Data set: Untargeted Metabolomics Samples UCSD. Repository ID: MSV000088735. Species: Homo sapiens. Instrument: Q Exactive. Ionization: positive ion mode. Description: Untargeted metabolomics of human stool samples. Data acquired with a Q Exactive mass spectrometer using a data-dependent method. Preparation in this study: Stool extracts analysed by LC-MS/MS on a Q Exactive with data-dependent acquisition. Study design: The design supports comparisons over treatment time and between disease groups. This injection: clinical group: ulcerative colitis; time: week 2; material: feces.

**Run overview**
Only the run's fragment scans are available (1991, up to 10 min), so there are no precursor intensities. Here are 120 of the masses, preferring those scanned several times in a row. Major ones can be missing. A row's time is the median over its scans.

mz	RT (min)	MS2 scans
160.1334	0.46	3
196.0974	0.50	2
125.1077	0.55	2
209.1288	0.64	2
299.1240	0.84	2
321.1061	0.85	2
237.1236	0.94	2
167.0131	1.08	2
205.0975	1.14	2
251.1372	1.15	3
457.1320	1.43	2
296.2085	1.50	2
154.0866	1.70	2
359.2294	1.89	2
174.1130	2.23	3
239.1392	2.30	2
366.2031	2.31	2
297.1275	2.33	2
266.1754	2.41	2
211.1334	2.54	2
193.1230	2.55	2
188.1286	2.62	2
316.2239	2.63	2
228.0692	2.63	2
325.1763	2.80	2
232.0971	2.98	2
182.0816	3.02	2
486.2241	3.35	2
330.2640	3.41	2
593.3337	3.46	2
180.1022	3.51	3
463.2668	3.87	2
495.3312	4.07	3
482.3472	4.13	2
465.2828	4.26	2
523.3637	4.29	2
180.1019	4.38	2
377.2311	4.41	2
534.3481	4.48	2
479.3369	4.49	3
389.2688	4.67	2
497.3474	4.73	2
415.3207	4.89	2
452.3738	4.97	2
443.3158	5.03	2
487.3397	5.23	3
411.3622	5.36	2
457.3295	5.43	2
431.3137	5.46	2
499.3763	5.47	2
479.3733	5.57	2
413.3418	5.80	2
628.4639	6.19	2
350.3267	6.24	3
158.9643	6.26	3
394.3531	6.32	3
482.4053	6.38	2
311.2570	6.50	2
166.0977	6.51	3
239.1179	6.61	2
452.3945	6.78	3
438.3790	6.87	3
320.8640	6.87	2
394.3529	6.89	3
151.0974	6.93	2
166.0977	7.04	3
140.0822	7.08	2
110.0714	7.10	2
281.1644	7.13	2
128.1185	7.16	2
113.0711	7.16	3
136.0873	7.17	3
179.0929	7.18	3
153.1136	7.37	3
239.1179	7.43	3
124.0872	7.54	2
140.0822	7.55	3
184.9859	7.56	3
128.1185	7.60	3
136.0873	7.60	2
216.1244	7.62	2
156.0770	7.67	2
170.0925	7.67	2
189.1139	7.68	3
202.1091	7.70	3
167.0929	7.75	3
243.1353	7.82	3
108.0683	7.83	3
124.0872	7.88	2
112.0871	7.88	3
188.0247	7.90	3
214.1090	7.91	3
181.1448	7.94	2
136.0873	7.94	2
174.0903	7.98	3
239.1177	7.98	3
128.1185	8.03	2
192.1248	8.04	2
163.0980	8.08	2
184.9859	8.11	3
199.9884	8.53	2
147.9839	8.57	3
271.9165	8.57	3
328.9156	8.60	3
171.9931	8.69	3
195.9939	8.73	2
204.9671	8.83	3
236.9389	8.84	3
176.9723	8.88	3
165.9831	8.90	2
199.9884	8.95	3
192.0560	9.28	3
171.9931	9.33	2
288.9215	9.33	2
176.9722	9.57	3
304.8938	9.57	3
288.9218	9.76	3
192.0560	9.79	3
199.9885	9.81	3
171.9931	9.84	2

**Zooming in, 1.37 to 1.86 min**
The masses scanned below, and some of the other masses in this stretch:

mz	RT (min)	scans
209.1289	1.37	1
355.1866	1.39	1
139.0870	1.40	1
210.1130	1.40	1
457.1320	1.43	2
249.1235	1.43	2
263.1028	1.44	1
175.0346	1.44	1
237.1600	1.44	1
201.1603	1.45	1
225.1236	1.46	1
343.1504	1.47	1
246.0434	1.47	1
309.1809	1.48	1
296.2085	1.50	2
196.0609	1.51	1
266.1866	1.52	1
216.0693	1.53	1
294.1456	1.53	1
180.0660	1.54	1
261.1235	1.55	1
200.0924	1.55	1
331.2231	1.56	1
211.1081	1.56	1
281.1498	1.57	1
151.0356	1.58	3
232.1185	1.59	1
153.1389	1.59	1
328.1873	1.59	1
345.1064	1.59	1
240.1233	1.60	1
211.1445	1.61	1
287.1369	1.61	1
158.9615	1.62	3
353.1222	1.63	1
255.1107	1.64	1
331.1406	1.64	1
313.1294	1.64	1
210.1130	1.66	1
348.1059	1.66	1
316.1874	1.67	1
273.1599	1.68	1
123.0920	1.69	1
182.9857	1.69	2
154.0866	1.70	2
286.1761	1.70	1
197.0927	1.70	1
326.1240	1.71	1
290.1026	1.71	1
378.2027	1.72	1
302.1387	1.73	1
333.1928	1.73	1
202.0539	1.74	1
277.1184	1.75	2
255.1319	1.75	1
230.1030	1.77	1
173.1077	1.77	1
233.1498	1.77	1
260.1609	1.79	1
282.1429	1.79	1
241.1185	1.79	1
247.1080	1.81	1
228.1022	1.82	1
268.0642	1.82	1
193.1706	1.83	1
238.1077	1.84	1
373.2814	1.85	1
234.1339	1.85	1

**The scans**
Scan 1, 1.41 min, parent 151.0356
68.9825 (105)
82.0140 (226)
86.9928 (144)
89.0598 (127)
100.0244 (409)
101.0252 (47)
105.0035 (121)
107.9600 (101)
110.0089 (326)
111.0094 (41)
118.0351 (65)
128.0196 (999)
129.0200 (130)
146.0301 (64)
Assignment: Reads as magnesium adduct ion (MgC5H7N2O2+). Confidence 0.79.

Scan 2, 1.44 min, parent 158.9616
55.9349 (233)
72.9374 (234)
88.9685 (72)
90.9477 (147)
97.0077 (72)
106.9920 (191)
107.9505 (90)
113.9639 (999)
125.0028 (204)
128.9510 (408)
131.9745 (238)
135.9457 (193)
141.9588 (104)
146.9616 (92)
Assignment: Reads as salt cluster ion. Confidence 0.80.

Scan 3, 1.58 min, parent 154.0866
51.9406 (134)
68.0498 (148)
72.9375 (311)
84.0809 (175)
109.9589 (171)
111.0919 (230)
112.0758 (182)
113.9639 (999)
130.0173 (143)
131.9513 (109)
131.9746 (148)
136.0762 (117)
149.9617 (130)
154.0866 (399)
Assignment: Best ion formula, uncertain: C8H12NO2+. This ion alone may not settle the call.

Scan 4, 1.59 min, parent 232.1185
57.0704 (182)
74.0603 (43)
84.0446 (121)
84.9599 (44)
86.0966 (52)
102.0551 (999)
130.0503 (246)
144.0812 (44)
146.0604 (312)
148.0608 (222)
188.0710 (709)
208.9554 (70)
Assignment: Likely formula C10H17NO5 ([M+H]+, ion C10H18NO5+). Confidence 0.99. Likely class: Carboxylic acids and derivatives.
Candidates for C10H17NO5 [M+H]+, with the chance of each: CC(C)CC(=O)NC(CCC(=O)O)C(=O)O: 0.15; 2-(2-methylbutanoylamino)pentanedioic acid, CCC(C)C(=O)NC(CCC(=O)O)C(=O)O: 0.04; something else: 0.81
Fragment ions: 57.0704 = C4H9+; 74.0603 = C3H8NO+; 84.0446 = C4H6NO+; 86.0966 = C5H12N+; 102.0551 = C4H8NO2+; 130.0503 = C5H8NO3+; 146.0604 = C9H8NO+; 148.0608 = C5H10NO4+ loss of C5H8O

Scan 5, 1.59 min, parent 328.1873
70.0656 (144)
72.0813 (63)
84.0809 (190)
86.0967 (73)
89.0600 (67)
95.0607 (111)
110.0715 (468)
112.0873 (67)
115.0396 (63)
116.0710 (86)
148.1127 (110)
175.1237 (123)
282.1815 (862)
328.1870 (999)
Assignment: Likely formula C15H25N3O5 ([M+H]+, ion C15H26N3O5+). Confidence 0.86.
Candidates for C15H25N3O5 [M+H]+, with the chance of each: O=C(CCCCCCC(O)CO)NC(Cc1cnc[nH]1)C(=O)O (in silico): 0.11; something else: 0.89
Fragment ions: 70.0656 = C4H8N+; 72.0813 = C4H10N+; 84.0809 = C5H10N+; 86.0967 = C5H12N+; 89.0600 = C4H9O2+; 95.0607 = C5H7N2+; 110.0715 = C5H8N3+; 112.0873 = C5H10N3+; 115.0396 = C5H7O3+; 116.0710 = C5H10NO2+; 148.1127 = C10H14N+; 175.1237 = C11H15N2+; 282.1815 = C14H24N3O3+ loss of CH2O2; 328.1870 = precursor

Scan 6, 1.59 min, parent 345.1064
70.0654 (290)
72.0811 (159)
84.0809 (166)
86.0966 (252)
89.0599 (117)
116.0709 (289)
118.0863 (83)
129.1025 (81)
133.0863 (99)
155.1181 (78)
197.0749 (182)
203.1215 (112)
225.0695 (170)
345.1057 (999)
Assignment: Best ion formula, uncertain: C15H18N2NaO6+. This ion alone may not settle the call. Confidence 0.85.
Fragment ions: 70.0654 = C4H8N+; 72.0811 = C4H10N+; 84.0809 = C5H10N+; 86.0966 = C5H12N+; 89.0599 = C4H9O2+; 116.0709 = C5H10NO2+; 118.0863 = C5H12NO2+; 129.1025 = C6H13N2O+; 133.0863 = C6H13O3+; 155.1181 = C8H15N2O+; 345.1057 = precursor

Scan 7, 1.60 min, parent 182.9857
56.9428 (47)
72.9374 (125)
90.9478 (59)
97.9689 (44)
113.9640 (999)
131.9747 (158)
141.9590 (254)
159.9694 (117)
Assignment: Reads as inorganic or metal-containing ion. Confidence 0.80.

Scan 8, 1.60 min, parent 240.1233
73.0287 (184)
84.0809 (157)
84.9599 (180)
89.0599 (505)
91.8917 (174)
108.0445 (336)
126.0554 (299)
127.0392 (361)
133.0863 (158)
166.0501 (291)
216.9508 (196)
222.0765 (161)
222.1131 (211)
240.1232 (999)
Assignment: Best ion formula, uncertain: C12H18NO4+. Confidence 0.82.
Fragment ions: 73.0287 = C3H5O2+; 84.0809 = C5H10N+; 89.0599 = C4H9O2+; 108.0445 = C6H6NO+; 126.0554 = C6H8NO2+; 127.0392 = C6H7O3+; 133.0863 = C6H13O3+; 166.0501 = C8H8NO3+ loss of C4H10O; 222.1131 = C12H16NO3+ loss of H2O; 240.1232 = precursor

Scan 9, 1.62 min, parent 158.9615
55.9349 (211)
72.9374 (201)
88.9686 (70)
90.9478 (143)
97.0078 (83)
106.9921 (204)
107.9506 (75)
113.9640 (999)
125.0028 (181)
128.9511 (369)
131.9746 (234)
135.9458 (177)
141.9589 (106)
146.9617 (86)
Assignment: Reads as salt cluster ion. Confidence 0.80.

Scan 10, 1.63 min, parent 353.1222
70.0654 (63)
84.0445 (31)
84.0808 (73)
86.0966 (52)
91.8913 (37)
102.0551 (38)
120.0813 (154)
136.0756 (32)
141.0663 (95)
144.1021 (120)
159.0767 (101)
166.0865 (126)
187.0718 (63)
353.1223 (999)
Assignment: The ion is C16H18N4NaO4+. This ion alone may not settle the call. Confidence 0.97.
Fragment ions: 70.0654 = C4H8N+; 84.0445 = C4H6NO+; 84.0808 = C5H10N+; 86.0966 = C5H12N+; 102.0551 = C4H8NO2+; 120.0813 = C8H10N+; 136.0756 = C8H10NO+; 141.0663 = C6H9N2O2+; 144.1021 = C7H14NO2+; 159.0767 = C6H11N2O3+; 166.0865 = C9H12NO2+; 187.0718 = C7H11N2O4+; 353.1223 = precursor

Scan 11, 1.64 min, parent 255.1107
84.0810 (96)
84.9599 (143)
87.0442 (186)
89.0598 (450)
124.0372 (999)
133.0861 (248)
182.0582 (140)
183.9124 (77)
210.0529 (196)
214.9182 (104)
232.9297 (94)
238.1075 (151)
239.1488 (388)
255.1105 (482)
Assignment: Likely formula C13H16N2O2 ([M+Na]+, ion C13H16N2NaO2+). Confidence 0.96.
Candidates for C13H16N2O2 [M+Na]+, with the chance of each: 2-(dimethylamino)-3-(1H-indol-3-yl)propanoic acid, CN(C)C(Cc1c[nH]c2ccccc12)C(=O)O: 0.44; 2-(ethylamino)-3-(1H-indol-3-yl)propanoic acid, CCNC(Cc1c[nH]c2ccccc12)C(=O)O: 0.07; something else: 0.49
Fragment ions: 84.0810 = C5H10N+; 87.0442 = C4H7O2+; 124.0372 = C4H7NNaO2+; 182.0582 = C10H9NNaO+ loss of C3H7NO; 210.0529 = C11H9NNaO2+ loss of C2H7N; 238.1075 = C13H15N2NaO+•; 255.1105 = precursor

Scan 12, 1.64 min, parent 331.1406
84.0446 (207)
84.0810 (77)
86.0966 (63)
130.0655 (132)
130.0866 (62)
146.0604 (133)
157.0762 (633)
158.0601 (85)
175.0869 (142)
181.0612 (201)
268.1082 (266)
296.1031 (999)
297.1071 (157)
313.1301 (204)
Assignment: The ion is C16H19N4O4+. Confidence 0.99.
Fragment ions: 84.0446 = C4H6NO+; 84.0810 = C5H10N+; 86.0966 = C5H12N+; 130.0655 = C9H8N+; 130.0866 = C6H12NO2+; 146.0604 = C9H8NO+; 157.0762 = C10H9N2+; 158.0601 = C10H8NO+; 175.0869 = C10H11N2O+; 181.0612 = C8H9N2O3+; 268.1082 = C15H14N3O2+ loss of CH5NO2; 296.1031 = C16H14N3O3+ loss of H2O + NH3; 313.1301 = C16H17N4O3+ loss of H2O

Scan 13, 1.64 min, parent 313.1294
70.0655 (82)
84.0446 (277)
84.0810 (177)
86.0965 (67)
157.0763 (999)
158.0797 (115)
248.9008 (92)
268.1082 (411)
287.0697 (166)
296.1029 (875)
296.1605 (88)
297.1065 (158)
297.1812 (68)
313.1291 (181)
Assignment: Likely formula C16H16N4O3 ([M+H]+, ion C16H17N4O3+). Confidence 0.70.
Fragment ions: 70.0655 = C4H8N+; 84.0446 = C4H6NO+; 84.0810 = C5H10N+; 157.0763 = C10H9N2+; 268.1082 = C15H14N3O2+ loss of CH3NO; 296.1029 = C16H14N3O3+ loss of NH3; 313.1291 = precursor

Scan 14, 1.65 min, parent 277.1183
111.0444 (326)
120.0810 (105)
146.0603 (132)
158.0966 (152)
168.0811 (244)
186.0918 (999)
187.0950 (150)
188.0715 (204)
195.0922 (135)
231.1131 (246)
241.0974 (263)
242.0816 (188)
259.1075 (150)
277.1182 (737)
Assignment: Likely formula C14H16N2O4 ([M+H]+, ion C14H17N2O4+). Confidence 0.95.
Candidates for C14H16N2O4 [M+H]+, with the chance of each: O=C(O)C1Cc2c([nH]c3ccccc23)C(C(O)CO)N1: 0.44; O=C(O)C1Cc2c([nH]c3ccccc23)C(CO)(CO)N1: 0.11; 2-amino-4-formyl-4-hydroxy-5-(1H-indol-3-yl)pentanoic acid, NC(CC(O)(C=O)Cc1c[nH]c2ccccc12)C(=O)O: 0.06; something else: 0.39
Fragment ions: 111.0444 = C6H7O2+; 120.0810 = C8H10N+; 146.0603 = C9H8NO+; 158.0966 = C11H12N+; 168.0811 = C12H10N+; 186.0918 = C12H12NO+ loss of C2H5NO3; 188.0715 = C11H10NO2+ loss of C3H7NO2; 195.0922 = C13H11N2+; 231.1131 = C13H15N2O2+ loss of CH2O2; 241.0974 = C14H13N2O2+ loss of 2 H2O; 242.0816 = C14H12NO3+ loss of H2O + NH3; 259.1075 = C14H15N2O3+ loss of H2O; 277.1182 = precursor

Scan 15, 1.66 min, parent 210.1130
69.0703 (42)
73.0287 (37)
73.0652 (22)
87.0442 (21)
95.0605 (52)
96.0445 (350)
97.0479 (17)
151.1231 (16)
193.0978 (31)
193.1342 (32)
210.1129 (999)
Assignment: Best ion formula, uncertain: C11H16NO3+. Confidence 0.58.
Candidates for C11H15NO3 [M+H]+, with the chance of each: 6-(4-oxo-1-pyridinyl)hexanoic acid, O=C(O)CCCCCn1ccc(=O)cc1: 0.11; 6-pyridin-3-yloxyhexanoic acid, O=C(O)CCCCCOc1cccnc1: 0.05; something else: 0.84
Fragment ions: 69.0703 = C5H9+; 73.0287 = C3H5O2+; 73.0652 = C4H9O+; 87.0442 = C4H7O2+; 96.0445 = C5H6NO+; 210.1129 = precursor

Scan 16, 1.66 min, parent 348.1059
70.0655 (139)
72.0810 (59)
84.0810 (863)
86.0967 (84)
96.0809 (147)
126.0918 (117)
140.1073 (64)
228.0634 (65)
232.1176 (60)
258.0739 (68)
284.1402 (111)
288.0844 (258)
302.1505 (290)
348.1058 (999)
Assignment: Likely formula C15H19NO7 ([M+Na]+, ion C15H19NNaO7+). This scan alone may not settle the call. Confidence 0.76.
Fragment ions: 70.0655 = C4H8N+; 72.0810 = C4H10N+; 84.0810 = C5H10N+; 86.0967 = C5H12N+; 96.0809 = C6H10N+; 126.0918 = C7H12NO+; 140.1073 = C8H14NO+; 228.0634 = C11H11NNaO3+; 258.0739 = C12H13NNaO4+ loss of C3H6O3; 288.0844 = C13H15NNaO5+ loss of C2H4O2; 348.1058 = precursor

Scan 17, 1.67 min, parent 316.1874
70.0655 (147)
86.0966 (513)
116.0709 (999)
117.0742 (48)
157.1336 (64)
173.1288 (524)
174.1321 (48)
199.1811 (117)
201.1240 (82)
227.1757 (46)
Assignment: The ion is C14H26N3O5+. Confidence 1.00.
Fragment ions: 70.0655 = C4H8N+; 86.0966 = C5H12N+; 116.0709 = C5H10NO2+; 157.1336 = C8H17N2O+; 173.1288 = C8H17N2O2+; 199.1811 = C11H23N2O+; 201.1240 = C9H17N2O3+; 227.1757 = C12H23N2O2+ loss of C2H3NO3

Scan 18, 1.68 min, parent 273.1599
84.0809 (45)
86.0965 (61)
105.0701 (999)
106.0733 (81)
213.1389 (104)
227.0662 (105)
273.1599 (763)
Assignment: Best ion formula, uncertain: C16H21N2O2+. Confidence 0.83.
Fragment ions: 84.0809 = C5H10N+; 86.0965 = C5H12N+; 105.0701 = C8H9+; 213.1389 = C14H17N2+ loss of C2H4O2; 273.1599 = precursor

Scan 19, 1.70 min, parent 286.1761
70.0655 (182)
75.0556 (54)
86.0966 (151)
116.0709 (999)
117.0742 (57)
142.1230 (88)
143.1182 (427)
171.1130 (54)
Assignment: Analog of H-Ile-Pro-OH (CCC(C)C(N)C(=O)N1CCCC1C(=O)O); mass difference +57.0215, +C2H3NO. (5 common, 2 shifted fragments) So [M+H]+ of C13H23N3O4. Treat the relationship as a lead only.
Fragment ions: 70.0655 = C4H8N+; 86.0966 = C5H12N+; 116.0709 = C5H10NO2+; 143.1182 = C7H15N2O+

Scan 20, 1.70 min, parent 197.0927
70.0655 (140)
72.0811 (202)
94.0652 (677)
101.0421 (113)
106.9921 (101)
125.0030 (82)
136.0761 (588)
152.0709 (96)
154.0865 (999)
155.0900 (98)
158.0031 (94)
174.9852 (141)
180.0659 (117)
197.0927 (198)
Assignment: Best ion formula, uncertain: C9H13N2O3+. Confidence 0.88.
Candidates for C9H9NO3 [M+NH4]+, with the chance of each: 4-Acetamidobenzoic acid, CC(=O)Nc1ccc(C(=O)O)cc1: 0.47; something else: 0.53
Fragment ions: 70.0655 = C4H8N+; 72.0811 = C4H10N+; 94.0652 = C6H8N+; 136.0761 = C8H10NO+ loss of CH3NO2; 152.0709 = C8H10NO2+ loss of CH3NO; 154.0865 = C8H12NO2+ loss of HNCO; 180.0659 = C9H10NO3+ loss of NH3; 197.0927 = precursor

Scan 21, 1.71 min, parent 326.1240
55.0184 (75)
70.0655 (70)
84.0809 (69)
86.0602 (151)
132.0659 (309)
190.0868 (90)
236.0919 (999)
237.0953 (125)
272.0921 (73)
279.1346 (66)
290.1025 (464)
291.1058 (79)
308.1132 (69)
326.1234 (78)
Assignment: Comes out with scan 16, and the two masses fit one molecule, C15H19NO7, as [M+Na]+ there and [M+H]+ here. So this ion is probably C15H20NO7+.
Candidates for C15H19NO7 [M+H]+, with the chance of each: O=C(O)C(Cc1ccccc1)N=CC1(O)OCC(O)C(O)C1O: 0.15; O=C(O)CCCC(NC(Cc1ccc(O)cc1)C(=O)O)C(=O)O: 0.03; something else: 0.82
Fragment ions: 55.0184 = C3H3O+; 70.0655 = C4H8N+; 84.0809 = C5H10N+; 86.0602 = C4H8NO+; 132.0659 = C5H10NO3+; 190.0868 = C11H12NO2+; 236.0919 = C12H14NO4+ loss of C3H6O3; 272.0921 = C15H14NO4+ loss of 3 H2O; 290.1025 = C15H16NO5+ loss of 2 H2O; 308.1132 = C15H18NO6+ loss of H2O; 326.1234 = precursor

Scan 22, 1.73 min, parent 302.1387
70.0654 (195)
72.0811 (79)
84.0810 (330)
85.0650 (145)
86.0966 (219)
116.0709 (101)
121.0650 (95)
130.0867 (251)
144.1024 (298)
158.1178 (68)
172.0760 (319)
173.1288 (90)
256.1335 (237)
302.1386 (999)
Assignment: Likely formula C17H19NO4 ([M+H]+, ion C17H20NO4+). Confidence 0.70.
Fragment ions: 70.0654 = C4H8N+; 72.0811 = C4H10N+; 84.0810 = C5H10N+; 85.0650 = C5H9O+; 86.0966 = C5H12N+; 116.0709 = C5H10NO2+; 121.0650 = C8H9O+; 130.0867 = C6H12NO2+; 144.1024 = C7H14NO2+; 172.0760 = C11H10NO+; 256.1335 = C16H18NO2+ loss of CH2O2; 302.1386 = precursor

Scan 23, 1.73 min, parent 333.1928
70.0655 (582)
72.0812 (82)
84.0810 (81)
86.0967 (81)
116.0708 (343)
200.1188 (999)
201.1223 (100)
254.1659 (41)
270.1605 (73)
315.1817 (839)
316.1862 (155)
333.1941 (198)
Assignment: Neutral losses: H2O to 315.1817. Tentative formulas, best first: C17H25N4O3+, score 0.74. If right, neutral C17H24N4O3, [M+H]+. Assuming C17H25N4O3+: peaks explained: 315.1817 C17H23N4O2+, 270.1605 C16H20N3O+, 254.1659 C16H20N3+, 200.1188 C12H14N3+, 116.0708 C5H10NO2+, 86.0967 C5H12N+, 84.0810 C5H10N+, 72.0812 C4H10N+, 70.0655 C4H8N+.

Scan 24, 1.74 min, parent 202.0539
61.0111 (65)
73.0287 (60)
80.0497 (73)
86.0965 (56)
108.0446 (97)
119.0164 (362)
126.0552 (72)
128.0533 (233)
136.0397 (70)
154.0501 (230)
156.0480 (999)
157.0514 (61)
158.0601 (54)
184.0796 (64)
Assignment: Likely formula C8H11NO3S ([M+H]+, ion C8H12NO3S+). Confidence 0.86.
Fragment ions: 61.0111 = C2H5S+; 73.0287 = C3H5O2+; 80.0497 = C5H6N+; 86.0965 = C5H12N+; 108.0446 = C6H6NO+ loss of C2H6O2S; 119.0164 = C4H7O2S+ loss of C4H5NO; 126.0552 = C6H8NO2+ loss of C2H4OS; 128.0533 = C6H10NS+ loss of C2H2O3; 136.0397 = C7H6NO2+; 154.0501 = C7H8NO3+ loss of CH4S; 156.0480 = C7H10NOS+ loss of CH2O2

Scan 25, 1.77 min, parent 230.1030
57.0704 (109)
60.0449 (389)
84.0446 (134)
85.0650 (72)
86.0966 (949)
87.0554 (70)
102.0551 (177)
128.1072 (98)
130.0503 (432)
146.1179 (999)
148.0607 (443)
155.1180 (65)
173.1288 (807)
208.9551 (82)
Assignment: Neutral losses: C6H10O4 to 84.0446. Fragments with one fitting formula: 148.0607 C5H10NO4+, 130.0503 C5H8NO3+, 128.1072 C7H14NO+, 102.0551 C4H8NO2+, 87.0554 C3H7N2O+, 86.0966 C5H12N+, 85.0650 C5H9O+, 84.0446 C4H6NO+, 60.0449 C2H6NO+, 57.0704 C4H9+. Commonly read as 86.0966 (leucine or isoleucine immonium), though other structures fit.

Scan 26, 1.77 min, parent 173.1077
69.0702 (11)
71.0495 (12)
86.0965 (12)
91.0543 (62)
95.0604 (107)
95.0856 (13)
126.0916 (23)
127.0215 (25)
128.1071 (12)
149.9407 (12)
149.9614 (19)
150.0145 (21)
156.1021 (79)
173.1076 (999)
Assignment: Best ion formula, uncertain: C11H13N2+.

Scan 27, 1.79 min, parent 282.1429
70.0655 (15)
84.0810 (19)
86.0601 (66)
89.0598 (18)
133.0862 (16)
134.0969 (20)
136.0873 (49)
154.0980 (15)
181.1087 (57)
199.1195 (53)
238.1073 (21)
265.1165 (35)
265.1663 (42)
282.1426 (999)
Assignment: Likely formula C11H21N3O4 ([M+Na]+, ion C11H21N3NaO4+). Confidence 0.93. Likely class: Carboxylic acids and derivatives. This ion alone may not settle the call.
Fragment ions: 70.0655 = C4H8N+; 84.0810 = C5H10N+; 86.0601 = C4H8NO+; 89.0598 = C4H9O2+; 133.0862 = C6H13O3+; 134.0969 = C9H12N+; 136.0873 = C7H10N3+; 154.0980 = C7H12N3O+; 265.1165 = C11H18N2NaO4+ loss of NH3; 282.1426 = precursor

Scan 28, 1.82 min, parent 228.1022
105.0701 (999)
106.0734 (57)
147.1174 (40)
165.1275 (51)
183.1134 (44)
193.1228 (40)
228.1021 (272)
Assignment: Best ion formula, uncertain: C14H14NO2+. Confidence 0.58.
Fragment ions: 105.0701 = C8H9+; 228.1021 = precursor

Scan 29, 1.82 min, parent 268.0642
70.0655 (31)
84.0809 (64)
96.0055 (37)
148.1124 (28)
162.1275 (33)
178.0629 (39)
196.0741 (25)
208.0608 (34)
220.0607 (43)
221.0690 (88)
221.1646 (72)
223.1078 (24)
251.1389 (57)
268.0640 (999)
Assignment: Neutral losses: CH4S to 220.0607. Fragments with one fitting formula: 148.1124 C10H14N+, 84.0809 C5H10N+, 70.0655 C4H8N+. Commonly read as 84.0809 (lysine or pipecolate immonium), 70.0655 (proline immonium), though other structures fit.

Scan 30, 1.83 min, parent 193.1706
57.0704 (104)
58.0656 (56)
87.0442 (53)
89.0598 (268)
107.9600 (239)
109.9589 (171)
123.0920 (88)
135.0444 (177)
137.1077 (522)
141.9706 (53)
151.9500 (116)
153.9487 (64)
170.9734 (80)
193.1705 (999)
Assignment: Likely formula C12H20N2 ([M+H]+, ion C12H21N2+).

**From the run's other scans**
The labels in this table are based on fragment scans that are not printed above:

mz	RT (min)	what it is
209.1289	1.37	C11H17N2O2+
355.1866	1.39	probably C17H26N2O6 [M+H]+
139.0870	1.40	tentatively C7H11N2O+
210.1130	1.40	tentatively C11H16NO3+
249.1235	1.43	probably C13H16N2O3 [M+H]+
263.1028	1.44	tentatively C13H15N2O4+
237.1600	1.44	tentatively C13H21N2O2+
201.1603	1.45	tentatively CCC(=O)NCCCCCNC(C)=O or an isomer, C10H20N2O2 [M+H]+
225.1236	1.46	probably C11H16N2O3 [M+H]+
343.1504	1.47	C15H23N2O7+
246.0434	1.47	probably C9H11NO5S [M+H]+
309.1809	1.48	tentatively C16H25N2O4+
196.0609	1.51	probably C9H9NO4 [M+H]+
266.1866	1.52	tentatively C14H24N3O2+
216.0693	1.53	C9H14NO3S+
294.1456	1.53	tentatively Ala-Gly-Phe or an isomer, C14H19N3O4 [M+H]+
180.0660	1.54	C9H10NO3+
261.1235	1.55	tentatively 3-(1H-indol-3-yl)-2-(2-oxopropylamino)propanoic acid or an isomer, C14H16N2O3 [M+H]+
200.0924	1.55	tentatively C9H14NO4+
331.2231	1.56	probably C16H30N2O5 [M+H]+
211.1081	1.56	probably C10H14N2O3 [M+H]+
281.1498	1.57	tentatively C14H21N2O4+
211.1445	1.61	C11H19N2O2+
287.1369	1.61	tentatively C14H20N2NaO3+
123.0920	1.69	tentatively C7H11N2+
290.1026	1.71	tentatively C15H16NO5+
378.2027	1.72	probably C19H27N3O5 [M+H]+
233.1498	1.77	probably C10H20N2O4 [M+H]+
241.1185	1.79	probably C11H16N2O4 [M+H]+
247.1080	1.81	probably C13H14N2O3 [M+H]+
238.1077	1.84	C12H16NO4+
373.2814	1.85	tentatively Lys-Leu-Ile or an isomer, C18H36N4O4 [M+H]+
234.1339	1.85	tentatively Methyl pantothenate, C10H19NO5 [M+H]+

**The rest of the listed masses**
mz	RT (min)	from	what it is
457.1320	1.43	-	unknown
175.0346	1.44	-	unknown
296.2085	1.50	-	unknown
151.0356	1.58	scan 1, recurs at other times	probably a magnesium adduct ion (perhaps background, or a peak's tail)
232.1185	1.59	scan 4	probably C10H17NO5 [M+H]+
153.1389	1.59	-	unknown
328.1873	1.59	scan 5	probably C15H25N3O5 [M+H]+
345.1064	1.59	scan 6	tentatively C15H18N2NaO6+
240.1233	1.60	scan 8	tentatively C12H18NO4+
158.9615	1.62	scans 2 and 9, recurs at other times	probably a salt cluster ion (perhaps background, or a peak's tail)
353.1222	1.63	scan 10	probably C16H18N4NaO4+
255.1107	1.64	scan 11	probably C13H16N2O2 [M+Na]+
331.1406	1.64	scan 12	C16H19N4O4+
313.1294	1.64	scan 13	probably C16H16N4O3 [M+H]+
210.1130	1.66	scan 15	tentatively C11H16NO3+
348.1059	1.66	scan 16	probably C15H19NO7 [M+Na]+
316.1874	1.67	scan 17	C14H26N3O5+
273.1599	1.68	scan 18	tentatively C16H21N2O2+
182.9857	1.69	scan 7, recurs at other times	probably an inorganic or metal-containing ion (perhaps background, or a peak's tail)
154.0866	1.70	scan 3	tentatively C8H12NO2+
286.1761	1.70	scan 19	probably C13H23N3O4 [M+H]+
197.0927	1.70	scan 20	tentatively C9H13N2O3+
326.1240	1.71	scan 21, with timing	probably [M+H]+ of the molecule that gives 348.1059 (C15H19NO7)
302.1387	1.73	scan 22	probably C17H19NO4 [M+H]+
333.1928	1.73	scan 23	unknown
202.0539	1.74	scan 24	probably C8H11NO3S [M+H]+
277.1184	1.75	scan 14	probably C14H16N2O4 [M+H]+
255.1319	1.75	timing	probably [M+Na]+ of the molecule that gives 233.1498 (C10H20N2O4)
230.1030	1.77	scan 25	unknown
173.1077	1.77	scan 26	tentatively C11H13N2+
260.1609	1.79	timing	probably [M+H]+ of the molecule that gives 282.1429 (C11H21N3O4)
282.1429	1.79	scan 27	probably C11H21N3O4 [M+Na]+
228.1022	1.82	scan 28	tentatively C14H14NO2+
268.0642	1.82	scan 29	unknown
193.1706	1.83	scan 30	probably C12H20N2 [M+H]+

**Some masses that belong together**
- At 1.66 min, 2 masses probably come from one molecule, C15H19NO7: 348.1059 [M+Na]+ and 326.1240 [M+H]+.
- At 1.77 min, 2 masses probably come from one molecule, C10H20N2O4: 233.1498 [M+H]+ and 255.1319 [M+Na]+.
- At 1.79 min, 2 masses probably come from one molecule, C11H21N3O4: 282.1429 [M+Na]+ and 260.1609 [M+H]+.